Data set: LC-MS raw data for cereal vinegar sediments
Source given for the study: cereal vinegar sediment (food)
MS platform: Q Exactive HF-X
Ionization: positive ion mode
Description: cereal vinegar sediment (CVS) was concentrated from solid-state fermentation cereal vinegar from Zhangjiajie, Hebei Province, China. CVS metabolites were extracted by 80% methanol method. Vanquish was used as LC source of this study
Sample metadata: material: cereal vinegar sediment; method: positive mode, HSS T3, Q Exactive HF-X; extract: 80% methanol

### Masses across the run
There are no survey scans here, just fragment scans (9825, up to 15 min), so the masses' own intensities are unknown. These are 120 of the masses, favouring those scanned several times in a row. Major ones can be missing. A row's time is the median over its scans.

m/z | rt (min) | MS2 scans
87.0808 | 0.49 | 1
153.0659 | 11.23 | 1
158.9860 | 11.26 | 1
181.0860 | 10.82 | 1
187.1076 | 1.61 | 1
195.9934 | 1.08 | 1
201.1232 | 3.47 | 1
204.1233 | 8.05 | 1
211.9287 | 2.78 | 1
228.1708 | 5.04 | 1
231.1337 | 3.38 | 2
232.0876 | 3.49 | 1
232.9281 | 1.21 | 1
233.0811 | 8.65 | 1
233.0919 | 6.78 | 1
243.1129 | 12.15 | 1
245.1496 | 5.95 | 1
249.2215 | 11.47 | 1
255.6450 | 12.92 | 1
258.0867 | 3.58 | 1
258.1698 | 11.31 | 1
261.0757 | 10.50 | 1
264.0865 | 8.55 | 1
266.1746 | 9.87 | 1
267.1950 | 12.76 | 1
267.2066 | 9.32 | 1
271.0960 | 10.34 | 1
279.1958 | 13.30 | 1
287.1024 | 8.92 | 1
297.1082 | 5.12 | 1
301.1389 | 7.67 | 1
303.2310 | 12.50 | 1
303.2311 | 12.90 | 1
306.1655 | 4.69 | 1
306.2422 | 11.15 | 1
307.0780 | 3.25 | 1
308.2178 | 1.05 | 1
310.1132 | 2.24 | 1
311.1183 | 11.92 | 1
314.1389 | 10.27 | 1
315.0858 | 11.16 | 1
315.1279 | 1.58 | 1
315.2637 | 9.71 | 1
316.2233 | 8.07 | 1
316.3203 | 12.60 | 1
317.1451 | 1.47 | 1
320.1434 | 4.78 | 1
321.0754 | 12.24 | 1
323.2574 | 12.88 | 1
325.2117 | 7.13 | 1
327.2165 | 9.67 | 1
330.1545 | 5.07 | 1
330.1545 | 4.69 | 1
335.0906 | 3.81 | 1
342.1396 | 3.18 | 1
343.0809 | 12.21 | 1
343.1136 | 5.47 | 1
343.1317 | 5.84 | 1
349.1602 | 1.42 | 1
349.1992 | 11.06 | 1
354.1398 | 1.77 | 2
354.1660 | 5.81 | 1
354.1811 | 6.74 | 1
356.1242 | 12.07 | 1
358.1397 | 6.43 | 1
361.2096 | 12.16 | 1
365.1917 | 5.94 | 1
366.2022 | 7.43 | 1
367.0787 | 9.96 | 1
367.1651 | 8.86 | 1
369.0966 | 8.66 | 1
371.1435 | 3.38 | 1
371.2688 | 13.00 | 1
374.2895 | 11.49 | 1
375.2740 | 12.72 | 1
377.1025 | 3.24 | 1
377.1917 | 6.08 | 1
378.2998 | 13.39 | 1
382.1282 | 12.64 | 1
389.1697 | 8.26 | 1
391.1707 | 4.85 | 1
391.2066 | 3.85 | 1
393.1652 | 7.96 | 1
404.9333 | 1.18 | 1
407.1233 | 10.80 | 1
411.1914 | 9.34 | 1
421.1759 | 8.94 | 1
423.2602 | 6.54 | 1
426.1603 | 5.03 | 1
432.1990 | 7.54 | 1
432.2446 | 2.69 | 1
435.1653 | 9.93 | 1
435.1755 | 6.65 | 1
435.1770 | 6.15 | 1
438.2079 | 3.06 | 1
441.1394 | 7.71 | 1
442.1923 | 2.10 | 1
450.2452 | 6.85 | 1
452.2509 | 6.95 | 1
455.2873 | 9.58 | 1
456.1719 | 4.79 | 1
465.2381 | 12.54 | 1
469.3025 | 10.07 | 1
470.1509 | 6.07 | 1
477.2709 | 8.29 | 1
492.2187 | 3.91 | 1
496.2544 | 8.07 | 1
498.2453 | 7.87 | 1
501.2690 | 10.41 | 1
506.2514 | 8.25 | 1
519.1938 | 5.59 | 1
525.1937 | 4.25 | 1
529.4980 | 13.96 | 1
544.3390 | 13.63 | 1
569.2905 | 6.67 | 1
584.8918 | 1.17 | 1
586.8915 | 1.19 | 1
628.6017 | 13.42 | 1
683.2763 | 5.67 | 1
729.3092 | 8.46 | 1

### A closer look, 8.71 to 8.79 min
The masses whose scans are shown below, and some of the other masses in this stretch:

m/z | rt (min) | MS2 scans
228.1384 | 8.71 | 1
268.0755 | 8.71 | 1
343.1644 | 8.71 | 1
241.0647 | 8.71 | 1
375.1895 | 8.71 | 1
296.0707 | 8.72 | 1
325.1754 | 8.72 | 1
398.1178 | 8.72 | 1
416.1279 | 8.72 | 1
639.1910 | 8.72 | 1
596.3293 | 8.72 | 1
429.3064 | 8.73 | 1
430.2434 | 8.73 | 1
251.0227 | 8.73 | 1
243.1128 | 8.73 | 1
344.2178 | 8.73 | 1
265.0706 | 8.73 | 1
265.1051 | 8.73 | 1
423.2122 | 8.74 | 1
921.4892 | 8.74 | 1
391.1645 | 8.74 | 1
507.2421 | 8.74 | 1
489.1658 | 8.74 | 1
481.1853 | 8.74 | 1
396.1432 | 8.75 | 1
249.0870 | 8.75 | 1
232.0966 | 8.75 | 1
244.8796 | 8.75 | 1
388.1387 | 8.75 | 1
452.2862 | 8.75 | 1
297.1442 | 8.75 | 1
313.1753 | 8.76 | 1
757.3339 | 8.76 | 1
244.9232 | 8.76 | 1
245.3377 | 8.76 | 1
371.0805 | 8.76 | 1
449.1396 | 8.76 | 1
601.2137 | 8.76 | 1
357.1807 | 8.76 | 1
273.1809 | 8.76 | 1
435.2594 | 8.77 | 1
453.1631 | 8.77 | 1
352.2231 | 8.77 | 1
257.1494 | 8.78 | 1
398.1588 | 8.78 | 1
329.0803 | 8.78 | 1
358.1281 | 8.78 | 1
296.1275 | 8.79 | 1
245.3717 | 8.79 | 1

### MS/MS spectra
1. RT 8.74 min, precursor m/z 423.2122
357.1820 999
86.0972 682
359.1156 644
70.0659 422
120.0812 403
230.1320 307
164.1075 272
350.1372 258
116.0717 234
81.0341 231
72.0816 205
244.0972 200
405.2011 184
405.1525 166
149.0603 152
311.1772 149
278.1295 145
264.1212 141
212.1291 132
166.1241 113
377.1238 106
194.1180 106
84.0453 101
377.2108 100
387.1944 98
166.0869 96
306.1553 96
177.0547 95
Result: Tentative composition C21H31N2O7+. This ion alone may not settle the call.
Peak formulas, by exact mass: 387.1944 C21H27N2O5+ (loss of 2 H2O); 357.1820 C20H25N2O4+; 350.1372 C18H22O7+•; 311.1772 C19H23N2O2+; 306.1553 C13H24NO7+; 244.0972 C14H14NO3+; 230.1320 C15H18O2+•; 212.1291 C11H18NO3+; 194.1180 C11H16NO2+; 177.0547 C10H9O3+; 166.1241 C10H16NO+; 166.0869 C9H12NO2+; 164.1075 C10H14NO+; 149.0603 C9H9O2+; 120.0812 C8H10N+; 116.0717 C5H10NO2+; 86.0972 C5H12N+; 84.0453 C4H6NO+; 81.0341 C5H5O+; 72.0816 C4H10N+; 70.0659 C4H8N+

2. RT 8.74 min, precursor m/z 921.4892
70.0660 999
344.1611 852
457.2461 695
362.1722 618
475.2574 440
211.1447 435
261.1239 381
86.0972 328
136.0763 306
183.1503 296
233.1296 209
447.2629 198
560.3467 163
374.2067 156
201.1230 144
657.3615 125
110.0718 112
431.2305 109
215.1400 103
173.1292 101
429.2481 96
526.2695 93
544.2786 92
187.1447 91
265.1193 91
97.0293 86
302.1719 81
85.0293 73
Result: Small ions: 173.1292 C8H17N2O2+, 136.0763 C8H10NO+, 110.0718 C5H8N3+, 97.0293 C5H5O2+, 86.0972 C5H12N+, 85.0293 C4H5O2+, 70.0660 C4H8N+. Often a marker: 136.0763 (tyrosine immonium), 86.0972 (leucine or isoleucine immonium), 70.0660 (proline immonium); isomers are possible. No formula scored well. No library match.

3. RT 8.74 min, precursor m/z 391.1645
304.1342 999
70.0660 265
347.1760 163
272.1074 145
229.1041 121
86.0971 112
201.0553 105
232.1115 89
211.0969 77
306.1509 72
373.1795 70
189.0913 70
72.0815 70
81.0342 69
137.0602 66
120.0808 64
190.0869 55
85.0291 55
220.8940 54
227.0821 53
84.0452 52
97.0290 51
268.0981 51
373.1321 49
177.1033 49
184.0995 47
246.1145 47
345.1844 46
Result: Neutral losses: CO2 to 347.1760. Small ions: 120.0808 C8H10N+, 97.0290 C5H5O2+, 86.0971 C5H12N+, 85.0291 C4H5O2+, 84.0452 C4H6NO+, 81.0342 C5H5O+, 72.0815 C4H10N+, 70.0660 C4H8N+. Often a marker: 70.0660 (proline immonium); isomers are possible. Tentative formulas, best first: C23H23N2O4+, score 0.18. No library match.

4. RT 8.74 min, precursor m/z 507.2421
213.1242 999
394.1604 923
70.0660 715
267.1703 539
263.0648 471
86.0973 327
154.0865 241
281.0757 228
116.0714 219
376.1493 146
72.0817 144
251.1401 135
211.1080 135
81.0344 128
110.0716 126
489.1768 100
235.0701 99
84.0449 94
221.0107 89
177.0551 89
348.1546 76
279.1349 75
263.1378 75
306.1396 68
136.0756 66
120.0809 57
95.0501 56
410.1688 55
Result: Small ions: 120.0809 C8H10N+, 116.0714 C5H10NO2+, 110.0716 C5H8N3+, 95.0501 C6H7O+, 86.0973 C5H12N+, 84.0449 C4H6NO+, 81.0344 C5H5O+, 72.0817 C4H10N+, 70.0660 C4H8N+. Often a marker: 86.0973 (leucine or isoleucine immonium), 70.0660 (proline immonium); isomers are possible. No formula scored well. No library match.

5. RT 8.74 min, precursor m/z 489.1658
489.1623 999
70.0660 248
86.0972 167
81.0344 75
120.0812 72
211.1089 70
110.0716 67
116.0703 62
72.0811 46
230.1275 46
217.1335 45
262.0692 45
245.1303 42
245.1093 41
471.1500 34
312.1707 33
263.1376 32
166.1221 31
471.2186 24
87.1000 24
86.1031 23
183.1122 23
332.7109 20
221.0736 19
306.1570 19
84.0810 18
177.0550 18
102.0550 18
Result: Small ions: 120.0812 C8H10N+, 110.0716 C5H8N3+, 102.0550 C4H8NO2+, 86.0972 C5H12N+, 84.0810 C5H10N+, 81.0344 C5H5O+, 72.0811 C4H10N+, 70.0660 C4H8N+. Often a marker: 120.0812 (phenylalanine immonium), 110.0716 (histidine immonium), 86.0972 (leucine or isoleucine immonium); isomers are possible. No formula scored well. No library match.

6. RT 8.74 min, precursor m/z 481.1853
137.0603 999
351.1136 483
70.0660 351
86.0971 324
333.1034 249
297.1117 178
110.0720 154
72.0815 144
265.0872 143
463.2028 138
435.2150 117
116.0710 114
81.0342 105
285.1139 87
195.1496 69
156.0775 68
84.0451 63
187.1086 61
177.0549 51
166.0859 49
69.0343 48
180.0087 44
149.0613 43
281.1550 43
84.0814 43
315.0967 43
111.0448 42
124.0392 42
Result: Small ions: 156.0775 C6H10N3O2+, 116.0710 C5H10NO2+, 110.0720 C5H8N3+, 86.0971 C5H12N+, 84.0451 C4H6NO+, 81.0342 C5H5O+, 72.0815 C4H10N+, 70.0660 C4H8N+. Often a marker: 110.0720 (histidine immonium), 86.0971 (leucine or isoleucine immonium), 70.0660 (proline immonium); isomers are possible. No formula scored well. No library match.

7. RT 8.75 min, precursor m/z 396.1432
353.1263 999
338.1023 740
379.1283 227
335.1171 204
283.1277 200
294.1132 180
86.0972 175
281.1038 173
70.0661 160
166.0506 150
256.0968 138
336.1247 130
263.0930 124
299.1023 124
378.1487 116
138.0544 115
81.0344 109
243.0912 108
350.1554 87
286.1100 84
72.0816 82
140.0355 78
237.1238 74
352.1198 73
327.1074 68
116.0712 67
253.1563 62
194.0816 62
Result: Neutral losses: C2H4O2 to 336.1247. Small ions: 140.0355 C6H6NO3+, 116.0712 C5H10NO2+, 86.0972 C5H12N+, 81.0344 C5H5O+, 72.0816 C4H10N+, 70.0661 C4H8N+. Often a marker: 86.0972 (leucine or isoleucine immonium), 70.0661 (proline immonium); isomers are possible. No formula scored well. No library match.

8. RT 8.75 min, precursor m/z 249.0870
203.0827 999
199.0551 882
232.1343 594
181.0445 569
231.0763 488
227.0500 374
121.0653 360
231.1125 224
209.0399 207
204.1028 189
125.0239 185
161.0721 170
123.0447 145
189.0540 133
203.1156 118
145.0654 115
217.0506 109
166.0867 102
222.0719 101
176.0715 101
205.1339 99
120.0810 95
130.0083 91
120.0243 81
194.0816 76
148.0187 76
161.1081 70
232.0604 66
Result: Neutral losses: H2O to 231.0763, CH2O2 to 203.0827. Small ions: 161.1081 C10H13N2+, 125.0239 C6H5O3+, 123.0447 C7H7O2+, 121.0653 C8H9O+, 120.0810 C8H10N+. No formula scored well. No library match.

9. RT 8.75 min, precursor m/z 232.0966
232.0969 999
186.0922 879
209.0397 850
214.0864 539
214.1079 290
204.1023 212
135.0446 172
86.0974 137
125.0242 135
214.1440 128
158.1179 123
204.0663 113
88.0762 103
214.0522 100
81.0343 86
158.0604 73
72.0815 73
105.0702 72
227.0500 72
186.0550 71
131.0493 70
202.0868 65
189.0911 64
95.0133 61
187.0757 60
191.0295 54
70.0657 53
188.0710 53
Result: Tentative composition C13H14NO3+.
Peak formulas, by exact mass: 232.0969 C13H14NO3+ (precursor); 214.0864 C13H12NO2+ (loss of H2O); 204.1023 C12H14NO2+ (loss of CO); 204.0663 C11H10NO3+ (loss of C2H4); 202.0868 C12H12NO2+ (loss of CH2O); 189.0911 C12H13O2+ (loss of HNCO); 188.0710 C11H10NO2+ (loss of C2H4O); 187.0757 C12H11O2+ (loss of CH3NO); 186.0922 C12H12NO+ (loss of CH2O2); 186.0550 C11H8NO2+ (loss of C2H6O); 158.0604 C10H8NO+ (loss of C3H6O2); 135.0446 C8H7O2+ (loss of C5H7NO); 131.0493 C9H7O+; 125.0242 C6H5O3+; 105.0702 C8H9+; 95.0133 C5H3O2+; 81.0343 C5H5O+; 70.0657 C4H8N+

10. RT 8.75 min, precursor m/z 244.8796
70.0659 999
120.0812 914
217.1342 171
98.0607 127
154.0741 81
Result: No formula scored well. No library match.

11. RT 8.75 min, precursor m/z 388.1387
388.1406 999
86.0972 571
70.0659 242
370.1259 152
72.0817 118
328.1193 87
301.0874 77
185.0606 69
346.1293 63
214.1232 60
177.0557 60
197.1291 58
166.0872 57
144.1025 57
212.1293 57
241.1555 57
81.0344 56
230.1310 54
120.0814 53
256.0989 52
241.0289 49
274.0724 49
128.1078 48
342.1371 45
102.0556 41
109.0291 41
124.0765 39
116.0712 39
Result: C20H22NO7+ fits the precursor's mass; [M+H]+ of C20H21NO7. Structure not assigned.
Peak formulas, by exact mass: 388.1406 C20H22NO7+ (precursor); 346.1293 C18H20NO6+ (loss of C2H2O); 328.1193 C18H18NO5+ (loss of C2H4O2); 274.0724 C14H12NO5+; 256.0989 C15H14NO3+; 214.1232 C14H16NO+; 185.0606 C12H9O2+; 177.0557 C10H9O3+; 166.0872 C9H12NO2+; 144.1025 C7H14NO2+; 128.1078 C7H14NO+; 124.0765 C7H10NO+; 120.0814 C8H10N+; 116.0712 C5H10NO2+; 109.0291 C6H5O2+; 102.0556 C4H8NO2+; 86.0972 C5H12N+; 81.0344 C5H5O+; 72.0817 C4H10N+; 70.0659 C4H8N+

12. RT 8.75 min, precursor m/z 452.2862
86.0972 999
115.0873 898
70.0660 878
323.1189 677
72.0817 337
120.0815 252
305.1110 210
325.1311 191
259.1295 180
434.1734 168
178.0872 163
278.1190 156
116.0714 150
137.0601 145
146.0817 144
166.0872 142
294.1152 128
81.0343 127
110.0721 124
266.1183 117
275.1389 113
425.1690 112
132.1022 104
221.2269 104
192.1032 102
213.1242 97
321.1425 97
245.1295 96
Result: Tentative composition C22H38N5O5+.
Peak formulas, by exact mass: 275.1389 C13H17N5O2+•; 259.1295 C11H19N2O5+; 245.1295 C14H17N2O2+; 221.2269 C16H29+; 213.1242 C10H17N2O3+; 192.1032 C11H14NO2+; 178.0872 C10H12NO2+; 166.0872 C9H12NO2+; 146.0817 C6H12NO3+; 137.0601 C8H9O2+; 132.1022 C6H14NO2+; 120.0815 C8H10N+; 116.0714 C5H10NO2+; 115.0873 C5H11N2O+; 110.0721 C5H8N3+; 86.0972 C5H12N+; 81.0343 C5H5O+; 72.0817 C4H10N+; 70.0660 C4H8N+

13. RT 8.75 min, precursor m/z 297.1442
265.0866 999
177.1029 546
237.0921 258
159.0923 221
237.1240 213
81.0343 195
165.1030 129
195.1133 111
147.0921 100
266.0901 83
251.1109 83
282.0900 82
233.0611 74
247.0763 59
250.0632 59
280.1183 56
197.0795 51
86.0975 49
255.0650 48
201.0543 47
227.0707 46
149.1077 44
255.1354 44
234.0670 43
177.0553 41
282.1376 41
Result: Ion C14H21N2O5+, likely [M+H]+ of C14H20N2O5; structure open. This scan alone may not settle the call.
Peak formulas, by exact mass: 280.1183 C14H18NO5+ (loss of NH3); 255.1354 C12H19N2O4+ (loss of C2H2O); 237.1240 C12H17N2O3+ (loss of C2H4O2); 195.1133 C10H15N2O2+; 177.1029 C10H13N2O+; 177.0553 C10H9O3+; 165.1030 C9H13N2O+; 159.0923 C10H11N2+; 149.1077 C9H13N2+; 147.0921 C9H11N2+; 86.0975 C5H12N+; 81.0343 C5H5O+

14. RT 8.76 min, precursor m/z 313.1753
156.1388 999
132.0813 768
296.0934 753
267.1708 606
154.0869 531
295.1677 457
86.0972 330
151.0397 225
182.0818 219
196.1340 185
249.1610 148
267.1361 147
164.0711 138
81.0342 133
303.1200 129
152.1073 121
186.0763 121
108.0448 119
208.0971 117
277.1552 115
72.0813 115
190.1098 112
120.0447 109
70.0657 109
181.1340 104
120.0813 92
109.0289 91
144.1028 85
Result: Neutral losses: 2 H2O to 277.1552, CH2O2 to 267.1708, CH2O2 + H2O to 249.1610, C5H8O4 to 181.1340. Small ions: 156.1388 C9H18NO+, 154.0869 C8H12NO2+, 144.1028 C7H14NO2+, 132.0813 C9H10N+, 120.0813 C8H10N+, 109.0289 C6H5O2+, 108.0448 C6H6NO+, 86.0972 C5H12N+, 81.0342 C5H5O+, 72.0813 C4H10N+, 70.0657 C4H8N+. Often a marker: 86.0972 (leucine or isoleucine immonium); isomers are possible. No formula scored well. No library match.

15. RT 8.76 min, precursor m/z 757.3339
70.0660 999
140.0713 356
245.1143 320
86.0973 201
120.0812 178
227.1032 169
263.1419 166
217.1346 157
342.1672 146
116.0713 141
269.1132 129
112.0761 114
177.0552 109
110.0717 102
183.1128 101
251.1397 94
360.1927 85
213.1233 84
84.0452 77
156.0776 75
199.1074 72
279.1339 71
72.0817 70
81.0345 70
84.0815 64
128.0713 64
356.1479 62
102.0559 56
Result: Small ions: 156.0776 C6H10N3O2+, 140.0713 C7H10NO2+, 128.0713 C6H10NO2+, 120.0812 C8H10N+, 116.0713 C5H10NO2+, 112.0761 C6H10NO+, 110.0717 C5H8N3+, 102.0559 C4H8NO2+, 86.0973 C5H12N+, 84.0815 C5H10N+, 84.0452 C4H6NO+, 81.0345 C5H5O+, 72.0817 C4H10N+, 70.0660 C4H8N+. Often a marker: 120.0812 (phenylalanine immonium), 86.0973 (leucine or isoleucine immonium), 70.0660 (proline immonium); isomers are possible. No formula scored well. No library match.

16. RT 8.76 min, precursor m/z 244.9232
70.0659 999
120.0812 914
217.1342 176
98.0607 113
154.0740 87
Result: No formula scored well. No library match.

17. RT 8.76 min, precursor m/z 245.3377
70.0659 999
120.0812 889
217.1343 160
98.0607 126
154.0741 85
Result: No formula scored well. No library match.

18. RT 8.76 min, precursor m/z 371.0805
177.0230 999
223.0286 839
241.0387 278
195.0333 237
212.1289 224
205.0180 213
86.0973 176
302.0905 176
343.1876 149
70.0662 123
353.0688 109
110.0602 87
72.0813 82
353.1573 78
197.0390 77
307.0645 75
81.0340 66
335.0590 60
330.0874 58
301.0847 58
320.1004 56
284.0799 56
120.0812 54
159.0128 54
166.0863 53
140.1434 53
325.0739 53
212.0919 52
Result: Tentative composition C19H16ClN2O4+.
Peak formulas, by exact mass: 335.0590 C19H12ClN2O2+ (loss of 2 H2O); 307.0645 C18H12ClN2O+ (loss of CH2O2 + H2O); 241.0387 C10H10ClN2O3+; 223.0286 C10H8ClN2O2+; 205.0180 C10H6ClN2O+; 195.0333 C9H8ClN2O+; 177.0230 C9H6ClN2+; 166.0863 C9H12NO2+; 120.0812 C8H10N+; 110.0602 C6H8NO+; 81.0340 C5H5O+; 70.0662 C4H8N+

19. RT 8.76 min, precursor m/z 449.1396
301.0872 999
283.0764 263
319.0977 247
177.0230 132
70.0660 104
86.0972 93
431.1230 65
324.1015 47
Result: Small ions: 86.0972 C5H12N+, 70.0660 C4H8N+. No formula scored well. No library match.

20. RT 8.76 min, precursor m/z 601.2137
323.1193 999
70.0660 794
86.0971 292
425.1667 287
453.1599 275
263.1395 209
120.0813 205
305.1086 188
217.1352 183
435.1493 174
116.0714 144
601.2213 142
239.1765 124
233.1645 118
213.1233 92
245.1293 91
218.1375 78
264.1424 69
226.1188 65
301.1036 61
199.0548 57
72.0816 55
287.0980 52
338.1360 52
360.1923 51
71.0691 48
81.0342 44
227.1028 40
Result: Small ions: 120.0813 C8H10N+, 116.0714 C5H10NO2+, 86.0971 C5H12N+, 72.0816 C4H10N+, 70.0660 C4H8N+. Often a marker: 120.0813 (phenylalanine immonium), 86.0971 (leucine or isoleucine immonium), 70.0660 (proline immonium); isomers are possible. No formula scored well. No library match.

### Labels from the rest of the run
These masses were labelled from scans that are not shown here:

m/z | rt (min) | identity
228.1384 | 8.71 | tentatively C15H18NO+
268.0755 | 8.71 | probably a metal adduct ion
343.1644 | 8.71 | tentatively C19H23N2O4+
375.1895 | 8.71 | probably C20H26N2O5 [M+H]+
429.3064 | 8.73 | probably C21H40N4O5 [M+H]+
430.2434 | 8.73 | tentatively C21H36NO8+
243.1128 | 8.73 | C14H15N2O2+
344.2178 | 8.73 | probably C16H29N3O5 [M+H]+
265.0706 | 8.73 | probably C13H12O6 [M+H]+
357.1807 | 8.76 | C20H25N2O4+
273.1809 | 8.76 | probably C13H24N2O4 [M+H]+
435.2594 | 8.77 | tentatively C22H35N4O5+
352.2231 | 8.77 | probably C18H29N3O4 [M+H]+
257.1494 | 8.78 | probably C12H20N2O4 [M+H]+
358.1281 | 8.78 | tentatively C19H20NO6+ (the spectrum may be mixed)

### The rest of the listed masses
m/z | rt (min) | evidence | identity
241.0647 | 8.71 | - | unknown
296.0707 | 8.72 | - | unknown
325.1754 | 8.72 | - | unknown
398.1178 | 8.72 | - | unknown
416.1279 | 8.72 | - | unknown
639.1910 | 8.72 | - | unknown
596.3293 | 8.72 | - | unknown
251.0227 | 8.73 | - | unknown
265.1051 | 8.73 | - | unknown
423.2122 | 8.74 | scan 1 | tentatively C21H31N2O7+
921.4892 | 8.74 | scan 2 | unknown
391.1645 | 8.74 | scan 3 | unknown
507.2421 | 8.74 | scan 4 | unknown
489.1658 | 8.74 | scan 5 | unknown
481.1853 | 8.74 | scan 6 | unknown
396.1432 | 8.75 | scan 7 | unknown
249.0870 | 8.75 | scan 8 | unknown
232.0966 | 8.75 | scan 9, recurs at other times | tentatively C13H14NO3+ (perhaps background, or a peak's tail)
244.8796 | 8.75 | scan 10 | unknown
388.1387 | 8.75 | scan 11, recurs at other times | probably C20H21NO7 [M+H]+ (perhaps background, or a peak's tail)
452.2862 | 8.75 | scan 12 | tentatively C22H38N5O5+
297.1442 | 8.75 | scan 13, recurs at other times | probably C14H20N2O5 [M+H]+ (perhaps background, or a peak's tail)
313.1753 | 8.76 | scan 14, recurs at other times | unknown (perhaps background, or a peak's tail)
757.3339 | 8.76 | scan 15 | unknown
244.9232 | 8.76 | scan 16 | unknown
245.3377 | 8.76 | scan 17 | unknown
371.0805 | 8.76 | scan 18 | tentatively C19H16ClN2O4+
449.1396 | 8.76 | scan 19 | unknown
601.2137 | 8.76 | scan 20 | unknown
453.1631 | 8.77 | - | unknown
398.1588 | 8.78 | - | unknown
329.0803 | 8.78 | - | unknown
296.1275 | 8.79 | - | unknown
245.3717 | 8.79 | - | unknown